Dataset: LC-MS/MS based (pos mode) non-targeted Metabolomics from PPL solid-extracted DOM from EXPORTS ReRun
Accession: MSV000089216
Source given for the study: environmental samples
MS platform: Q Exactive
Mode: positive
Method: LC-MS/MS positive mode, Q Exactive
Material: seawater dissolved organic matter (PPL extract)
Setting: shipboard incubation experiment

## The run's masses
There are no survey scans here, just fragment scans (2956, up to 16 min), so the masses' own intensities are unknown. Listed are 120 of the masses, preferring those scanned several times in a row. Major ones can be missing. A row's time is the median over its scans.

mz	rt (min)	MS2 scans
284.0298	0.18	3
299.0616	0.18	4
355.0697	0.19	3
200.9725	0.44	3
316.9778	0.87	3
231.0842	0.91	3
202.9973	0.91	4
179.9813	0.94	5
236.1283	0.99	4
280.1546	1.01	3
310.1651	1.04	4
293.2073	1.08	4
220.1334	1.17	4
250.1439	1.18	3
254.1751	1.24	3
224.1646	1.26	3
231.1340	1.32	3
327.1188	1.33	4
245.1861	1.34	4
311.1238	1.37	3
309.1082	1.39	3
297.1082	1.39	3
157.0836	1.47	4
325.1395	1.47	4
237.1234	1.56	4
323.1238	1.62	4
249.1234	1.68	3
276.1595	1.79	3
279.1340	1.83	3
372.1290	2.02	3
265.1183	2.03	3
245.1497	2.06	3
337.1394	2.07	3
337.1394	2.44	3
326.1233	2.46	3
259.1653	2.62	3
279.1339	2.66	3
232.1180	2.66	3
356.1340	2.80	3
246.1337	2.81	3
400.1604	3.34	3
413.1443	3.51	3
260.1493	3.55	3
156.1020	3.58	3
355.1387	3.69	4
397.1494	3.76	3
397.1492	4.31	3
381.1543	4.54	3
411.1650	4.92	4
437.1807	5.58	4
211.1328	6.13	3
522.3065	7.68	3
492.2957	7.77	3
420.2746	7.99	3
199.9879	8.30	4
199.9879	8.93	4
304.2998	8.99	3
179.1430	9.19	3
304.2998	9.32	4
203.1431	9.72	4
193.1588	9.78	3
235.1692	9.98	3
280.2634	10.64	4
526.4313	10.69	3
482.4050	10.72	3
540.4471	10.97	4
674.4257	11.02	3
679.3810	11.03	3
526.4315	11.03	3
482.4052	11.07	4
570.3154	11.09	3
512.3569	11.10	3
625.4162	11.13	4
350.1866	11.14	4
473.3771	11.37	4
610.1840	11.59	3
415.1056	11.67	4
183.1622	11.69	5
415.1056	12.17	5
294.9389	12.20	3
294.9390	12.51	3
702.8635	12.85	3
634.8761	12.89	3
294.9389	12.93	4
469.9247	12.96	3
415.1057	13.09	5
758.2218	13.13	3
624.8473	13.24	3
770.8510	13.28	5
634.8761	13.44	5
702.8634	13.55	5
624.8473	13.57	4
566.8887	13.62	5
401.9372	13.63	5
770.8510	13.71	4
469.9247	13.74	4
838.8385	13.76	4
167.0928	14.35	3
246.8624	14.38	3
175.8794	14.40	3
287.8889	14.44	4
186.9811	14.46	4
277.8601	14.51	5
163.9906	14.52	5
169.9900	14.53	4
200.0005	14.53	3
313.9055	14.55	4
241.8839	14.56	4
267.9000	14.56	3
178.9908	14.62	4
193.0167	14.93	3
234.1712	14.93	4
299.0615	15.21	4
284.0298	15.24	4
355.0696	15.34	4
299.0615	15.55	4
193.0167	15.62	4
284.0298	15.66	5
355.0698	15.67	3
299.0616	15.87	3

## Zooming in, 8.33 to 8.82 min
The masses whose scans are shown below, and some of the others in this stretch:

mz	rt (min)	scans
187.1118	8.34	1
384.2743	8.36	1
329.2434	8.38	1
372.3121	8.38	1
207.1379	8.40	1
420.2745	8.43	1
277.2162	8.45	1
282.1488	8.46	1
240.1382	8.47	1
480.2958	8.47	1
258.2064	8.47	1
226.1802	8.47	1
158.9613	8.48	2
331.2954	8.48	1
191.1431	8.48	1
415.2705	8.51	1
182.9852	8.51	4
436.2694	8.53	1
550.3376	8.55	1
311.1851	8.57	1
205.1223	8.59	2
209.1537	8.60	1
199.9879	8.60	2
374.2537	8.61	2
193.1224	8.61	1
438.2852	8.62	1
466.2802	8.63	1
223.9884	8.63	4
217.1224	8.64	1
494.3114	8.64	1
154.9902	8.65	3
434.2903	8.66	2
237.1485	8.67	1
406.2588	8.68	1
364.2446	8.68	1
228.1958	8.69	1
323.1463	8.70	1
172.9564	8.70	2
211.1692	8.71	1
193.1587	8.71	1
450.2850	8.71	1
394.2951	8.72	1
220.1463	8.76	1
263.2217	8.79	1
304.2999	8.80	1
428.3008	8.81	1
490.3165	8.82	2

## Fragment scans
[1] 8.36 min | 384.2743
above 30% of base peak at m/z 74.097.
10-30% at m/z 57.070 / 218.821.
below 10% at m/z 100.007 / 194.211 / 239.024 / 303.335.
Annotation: Tentative composition C21H38NO5+.
Peak assignments:
  57.070 C4H9+
  74.097 C4H12N+

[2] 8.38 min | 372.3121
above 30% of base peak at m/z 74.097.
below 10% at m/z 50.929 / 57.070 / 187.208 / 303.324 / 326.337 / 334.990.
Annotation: Tentative composition C21H42NO4+.
Peak assignments:
  57.070 C4H9+
  74.097 C4H12N+

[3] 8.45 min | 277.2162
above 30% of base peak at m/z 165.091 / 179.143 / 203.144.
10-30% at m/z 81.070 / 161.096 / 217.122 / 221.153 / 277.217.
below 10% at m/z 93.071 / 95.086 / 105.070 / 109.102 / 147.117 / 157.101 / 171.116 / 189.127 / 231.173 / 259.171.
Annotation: Composition C18H29O2+; not identified further.
Peak assignments:
  81.070 C6H9+
  93.071 C7H9+
  95.086 C7H11+
  105.070 C8H9+
  109.102 C8H13+
  147.117 C11H15+
  161.096 C11H13O+
  165.091 C10H13O2+
  179.143 C12H19O+
  203.144 C14H19O+
  277.217 C18H29O2+ precursor

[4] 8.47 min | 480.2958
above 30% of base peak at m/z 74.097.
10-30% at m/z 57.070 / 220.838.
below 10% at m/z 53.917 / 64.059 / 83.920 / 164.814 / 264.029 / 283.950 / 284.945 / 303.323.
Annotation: Tentative composition C26H42NO7+. This scan alone may not settle the call.
Peak assignments:
  57.070 C4H9+
  74.097 C4H12N+

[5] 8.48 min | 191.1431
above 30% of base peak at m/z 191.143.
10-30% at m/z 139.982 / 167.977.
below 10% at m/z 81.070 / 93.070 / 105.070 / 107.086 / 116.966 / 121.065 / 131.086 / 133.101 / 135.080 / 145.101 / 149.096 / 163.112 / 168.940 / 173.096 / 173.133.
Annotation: Composition C13H19O+; not identified further.
Peak assignments:
  81.070 C6H9+
  93.070 C7H9+
  105.070 C8H9+
  107.086 C8H11+
  121.065 C8H9O+
  131.086 C10H11+
  133.101 C10H13+
  135.080 C9H11O+
  145.101 C11H13+
  149.096 C10H13O+
  163.112 C11H15O+
  173.133 C13H17+
  191.143 C13H19O+ precursor

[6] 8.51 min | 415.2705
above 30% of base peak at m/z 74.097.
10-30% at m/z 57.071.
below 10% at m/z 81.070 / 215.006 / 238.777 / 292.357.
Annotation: By mass alone: 74.097 C4H12N+. Formula candidates: C23H35N4O3+, score 0.29.

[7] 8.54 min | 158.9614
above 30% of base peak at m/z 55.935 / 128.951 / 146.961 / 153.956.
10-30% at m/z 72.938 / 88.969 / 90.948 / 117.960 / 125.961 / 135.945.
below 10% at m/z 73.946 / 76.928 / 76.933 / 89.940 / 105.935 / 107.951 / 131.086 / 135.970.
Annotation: Reads as salt cluster ion.

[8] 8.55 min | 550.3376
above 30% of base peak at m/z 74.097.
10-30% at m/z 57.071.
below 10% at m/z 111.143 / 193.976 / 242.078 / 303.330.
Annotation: By mass alone: 74.097 C4H12N+, 57.071 C4H9+.

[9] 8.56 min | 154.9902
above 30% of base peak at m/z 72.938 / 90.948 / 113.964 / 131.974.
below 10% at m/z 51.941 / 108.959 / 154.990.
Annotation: Reads as inorganic or metal-containing ion.

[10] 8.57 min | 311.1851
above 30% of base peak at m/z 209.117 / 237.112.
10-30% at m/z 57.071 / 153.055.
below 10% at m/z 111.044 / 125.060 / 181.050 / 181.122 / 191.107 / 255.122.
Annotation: C17H27O5+; most likely C17H26O5 as [M+H]+. No structure assigned.
Peak assignments:
  57.071 C4H9+
  111.044 C6H7O2+
  153.055 C8H9O3+
  181.050 C9H9O4+
  191.107 C12H15O2+
  209.117 C12H17O3+
  237.112 C13H17O4+

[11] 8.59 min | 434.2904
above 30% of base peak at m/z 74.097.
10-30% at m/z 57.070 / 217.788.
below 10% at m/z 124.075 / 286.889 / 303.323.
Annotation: Tentative composition C25H40NO5+. This scan alone may not settle the call.
Peak assignments:
  57.070 C4H9+

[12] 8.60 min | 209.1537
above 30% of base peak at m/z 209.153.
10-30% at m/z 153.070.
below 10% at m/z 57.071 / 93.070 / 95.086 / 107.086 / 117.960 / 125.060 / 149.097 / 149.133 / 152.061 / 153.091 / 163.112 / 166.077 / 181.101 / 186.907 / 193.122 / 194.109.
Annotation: Composition C13H21O2+; not identified further.
Peak assignments:
  57.071 C4H9+
  93.070 C7H9+
  95.086 C7H11+
  107.086 C8H11+
  125.060 C7H9O2+
  149.097 C10H13O+
  149.133 C11H17+
  153.091 C9H13O2+
  163.112 C11H15O+
  193.122 C12H17O2+
  209.153 C13H21O2+ precursor

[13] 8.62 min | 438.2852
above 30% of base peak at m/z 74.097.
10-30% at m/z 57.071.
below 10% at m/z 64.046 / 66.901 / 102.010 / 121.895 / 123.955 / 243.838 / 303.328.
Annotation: Tentative composition C24H40NO6+. This scan alone may not settle the call.
Peak assignments:
  57.071 C4H9+
  74.097 C4H12N+

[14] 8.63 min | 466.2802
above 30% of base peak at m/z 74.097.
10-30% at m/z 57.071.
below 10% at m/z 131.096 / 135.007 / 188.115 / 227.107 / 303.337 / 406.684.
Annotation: By mass alone: 74.097 C4H12N+, 57.071 C4H9+.

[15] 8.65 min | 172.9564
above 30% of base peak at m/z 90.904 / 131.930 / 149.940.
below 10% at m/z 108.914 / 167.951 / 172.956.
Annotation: Reads as inorganic or metal-containing ion.

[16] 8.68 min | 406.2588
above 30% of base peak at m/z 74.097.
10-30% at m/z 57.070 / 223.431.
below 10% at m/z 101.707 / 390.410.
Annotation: Tentative composition C23H36NO5+.
Peak assignments:
  57.070 C4H9+
  74.097 C4H12N+

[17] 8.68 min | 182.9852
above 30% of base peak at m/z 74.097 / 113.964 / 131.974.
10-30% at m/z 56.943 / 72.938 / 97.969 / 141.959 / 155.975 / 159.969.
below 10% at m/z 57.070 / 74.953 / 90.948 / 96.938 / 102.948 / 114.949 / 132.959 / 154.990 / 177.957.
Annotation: Reads as inorganic or metal-containing ion.

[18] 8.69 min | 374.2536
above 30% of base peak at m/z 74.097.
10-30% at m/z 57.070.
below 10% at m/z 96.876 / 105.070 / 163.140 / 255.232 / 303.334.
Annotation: Tentative composition C19H36NO6+.
Peak assignments:
  57.070 C4H9+
  74.097 C4H12N+
  255.232 C16H31O2+

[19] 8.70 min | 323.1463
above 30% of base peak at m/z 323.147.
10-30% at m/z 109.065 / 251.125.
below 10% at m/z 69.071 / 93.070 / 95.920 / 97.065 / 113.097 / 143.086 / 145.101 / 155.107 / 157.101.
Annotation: Tentative composition C15H24NaO6+.
Peak assignments:
  69.071 C5H9+
  93.070 C7H9+
  97.065 C6H9O+
  109.065 C7H9O+
  113.097 C7H13O+
  143.086 C11H11+
  145.101 C11H13+
  155.107 C9H15O2+
  157.101 C12H13+
  251.125 C12H20NaO4+
  323.147 C15H24NaO6+ precursor
Possible structures for C15H24O6 [M+Na]+ (probability):
  2-[2-(2-prop-2-enoyloxypropoxy)propoxy]propyl prop-2-enoate, C=CC(=O)OCC(C)OCC(C)OCC(C)OC(=O)C=C (10%)
  C=CC(=O)OC(C)COCC(C)OCC(C)OC(=O)C=C (4%)
  something else (86%)

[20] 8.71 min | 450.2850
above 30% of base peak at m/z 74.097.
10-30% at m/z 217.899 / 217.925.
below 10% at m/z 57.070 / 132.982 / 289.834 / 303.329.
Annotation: Tentative composition C25H40NO6+. This scan alone may not settle the call.
Peak assignments:
  57.070 C4H9+
  74.097 C4H12N+

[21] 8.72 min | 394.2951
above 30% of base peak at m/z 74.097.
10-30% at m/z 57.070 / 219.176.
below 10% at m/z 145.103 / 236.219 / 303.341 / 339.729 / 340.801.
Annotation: Composition C23H40NO4+; not identified further.
Peak assignments:
  57.070 C4H9+
  74.097 C4H12N+

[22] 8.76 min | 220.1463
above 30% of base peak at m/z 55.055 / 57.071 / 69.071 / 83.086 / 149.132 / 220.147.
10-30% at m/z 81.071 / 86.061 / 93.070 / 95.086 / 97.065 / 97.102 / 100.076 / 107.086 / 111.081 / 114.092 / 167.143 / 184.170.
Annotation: Losses from the precursor: HCl to 184.170. By mass alone: 167.143 C11H19O+, 114.092 C6H12NO+, 111.081 C7H11O+, 107.086 C8H11+, 100.076 C5H10NO+, 97.102 C7H13+, 97.065 C6H9O+, 95.086 C7H11+, 93.070 C7H9+, 86.061 C4H8NO+, 83.086 C6H11+, 81.071 C6H9+, 69.071 C5H9+, 57.071 C4H9+, 55.055 C4H7+.

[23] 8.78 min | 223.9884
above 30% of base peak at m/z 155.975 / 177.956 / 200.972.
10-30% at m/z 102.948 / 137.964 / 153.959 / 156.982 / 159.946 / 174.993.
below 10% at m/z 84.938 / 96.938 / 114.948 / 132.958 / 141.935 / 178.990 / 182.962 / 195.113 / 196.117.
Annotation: Reads as inorganic or metal-containing ion.

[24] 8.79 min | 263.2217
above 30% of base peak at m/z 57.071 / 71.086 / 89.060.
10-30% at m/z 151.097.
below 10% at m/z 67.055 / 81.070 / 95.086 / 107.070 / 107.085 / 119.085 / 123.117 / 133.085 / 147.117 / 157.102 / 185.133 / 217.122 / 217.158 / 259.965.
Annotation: [M+H]+ of C14H30O4; best candidate, uncertain: 2-[2-(2-octoxyethoxy)ethoxy]ethanol, CCCCCCCCOCCOCCOCCO. Likely class: Organooxygen compounds.
Peak assignments:
  57.071 C4H9+
  67.055 C5H7+
  71.086 C5H11+
  81.070 C6H9+
  95.086 C7H11+
  107.070 C4H11O3+
  119.085 C9H11+
  151.097 C6H15O4+
Possible structures for C14H30O4 [M+H]+ (probability):
  2-[2-(2-octoxyethoxy)ethoxy]ethanol, CCCCCCCCOCCOCCOCCO (69%)
  2-[2-[2-(2-ethylhexoxy)ethoxy]ethoxy]ethanol, CCCCC(CC)COCCOCCOCCO (4%)
  something else (27%)

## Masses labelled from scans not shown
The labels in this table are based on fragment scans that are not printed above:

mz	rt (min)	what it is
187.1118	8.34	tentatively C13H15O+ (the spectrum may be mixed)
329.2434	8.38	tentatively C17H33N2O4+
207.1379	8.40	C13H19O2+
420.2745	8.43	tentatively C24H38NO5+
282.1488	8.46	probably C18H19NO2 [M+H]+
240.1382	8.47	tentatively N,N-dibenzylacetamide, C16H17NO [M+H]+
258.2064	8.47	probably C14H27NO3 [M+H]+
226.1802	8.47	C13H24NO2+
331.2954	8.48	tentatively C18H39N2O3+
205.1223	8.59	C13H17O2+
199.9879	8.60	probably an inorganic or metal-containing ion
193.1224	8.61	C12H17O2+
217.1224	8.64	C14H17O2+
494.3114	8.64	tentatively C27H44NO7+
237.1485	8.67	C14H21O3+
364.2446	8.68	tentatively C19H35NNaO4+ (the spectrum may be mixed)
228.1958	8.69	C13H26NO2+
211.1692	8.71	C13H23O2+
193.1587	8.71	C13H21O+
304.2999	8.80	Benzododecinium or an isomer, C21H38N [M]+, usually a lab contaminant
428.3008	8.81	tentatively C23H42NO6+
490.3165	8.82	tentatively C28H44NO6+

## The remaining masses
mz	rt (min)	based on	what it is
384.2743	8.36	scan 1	tentatively C21H38NO5+
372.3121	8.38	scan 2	tentatively C21H42NO4+
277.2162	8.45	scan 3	C18H29O2+
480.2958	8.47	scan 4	tentatively C26H42NO7+
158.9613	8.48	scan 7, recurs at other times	probably a salt cluster ion (perhaps background, or a peak's tail)
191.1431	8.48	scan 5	C13H19O+
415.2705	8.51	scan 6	unassigned
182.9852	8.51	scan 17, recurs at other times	probably an inorganic or metal-containing ion (perhaps background, or a peak's tail)
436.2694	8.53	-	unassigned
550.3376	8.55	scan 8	unassigned
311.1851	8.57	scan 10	probably C17H26O5 [M+H]+
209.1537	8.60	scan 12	C13H21O2+
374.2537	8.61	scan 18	tentatively C19H36NO6+
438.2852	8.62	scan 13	tentatively C24H40NO6+
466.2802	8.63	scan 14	unassigned
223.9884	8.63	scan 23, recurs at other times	probably an inorganic or metal-containing ion (perhaps background, or a peak's tail)
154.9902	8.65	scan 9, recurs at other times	probably an inorganic or metal-containing ion (perhaps background, or a peak's tail)
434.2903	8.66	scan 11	tentatively C25H40NO5+
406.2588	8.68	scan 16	tentatively C23H36NO5+
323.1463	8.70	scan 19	tentatively C15H24NaO6+
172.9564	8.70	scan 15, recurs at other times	probably an inorganic or metal-containing ion (perhaps background, or a peak's tail)
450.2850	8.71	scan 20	tentatively C25H40NO6+
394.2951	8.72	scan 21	C23H40NO4+
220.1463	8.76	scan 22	unassigned
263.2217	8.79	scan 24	tentatively 2-[2-(2-octoxyethoxy)ethoxy]ethanol, C14H30O4 [M+H]+, usually a lab contaminant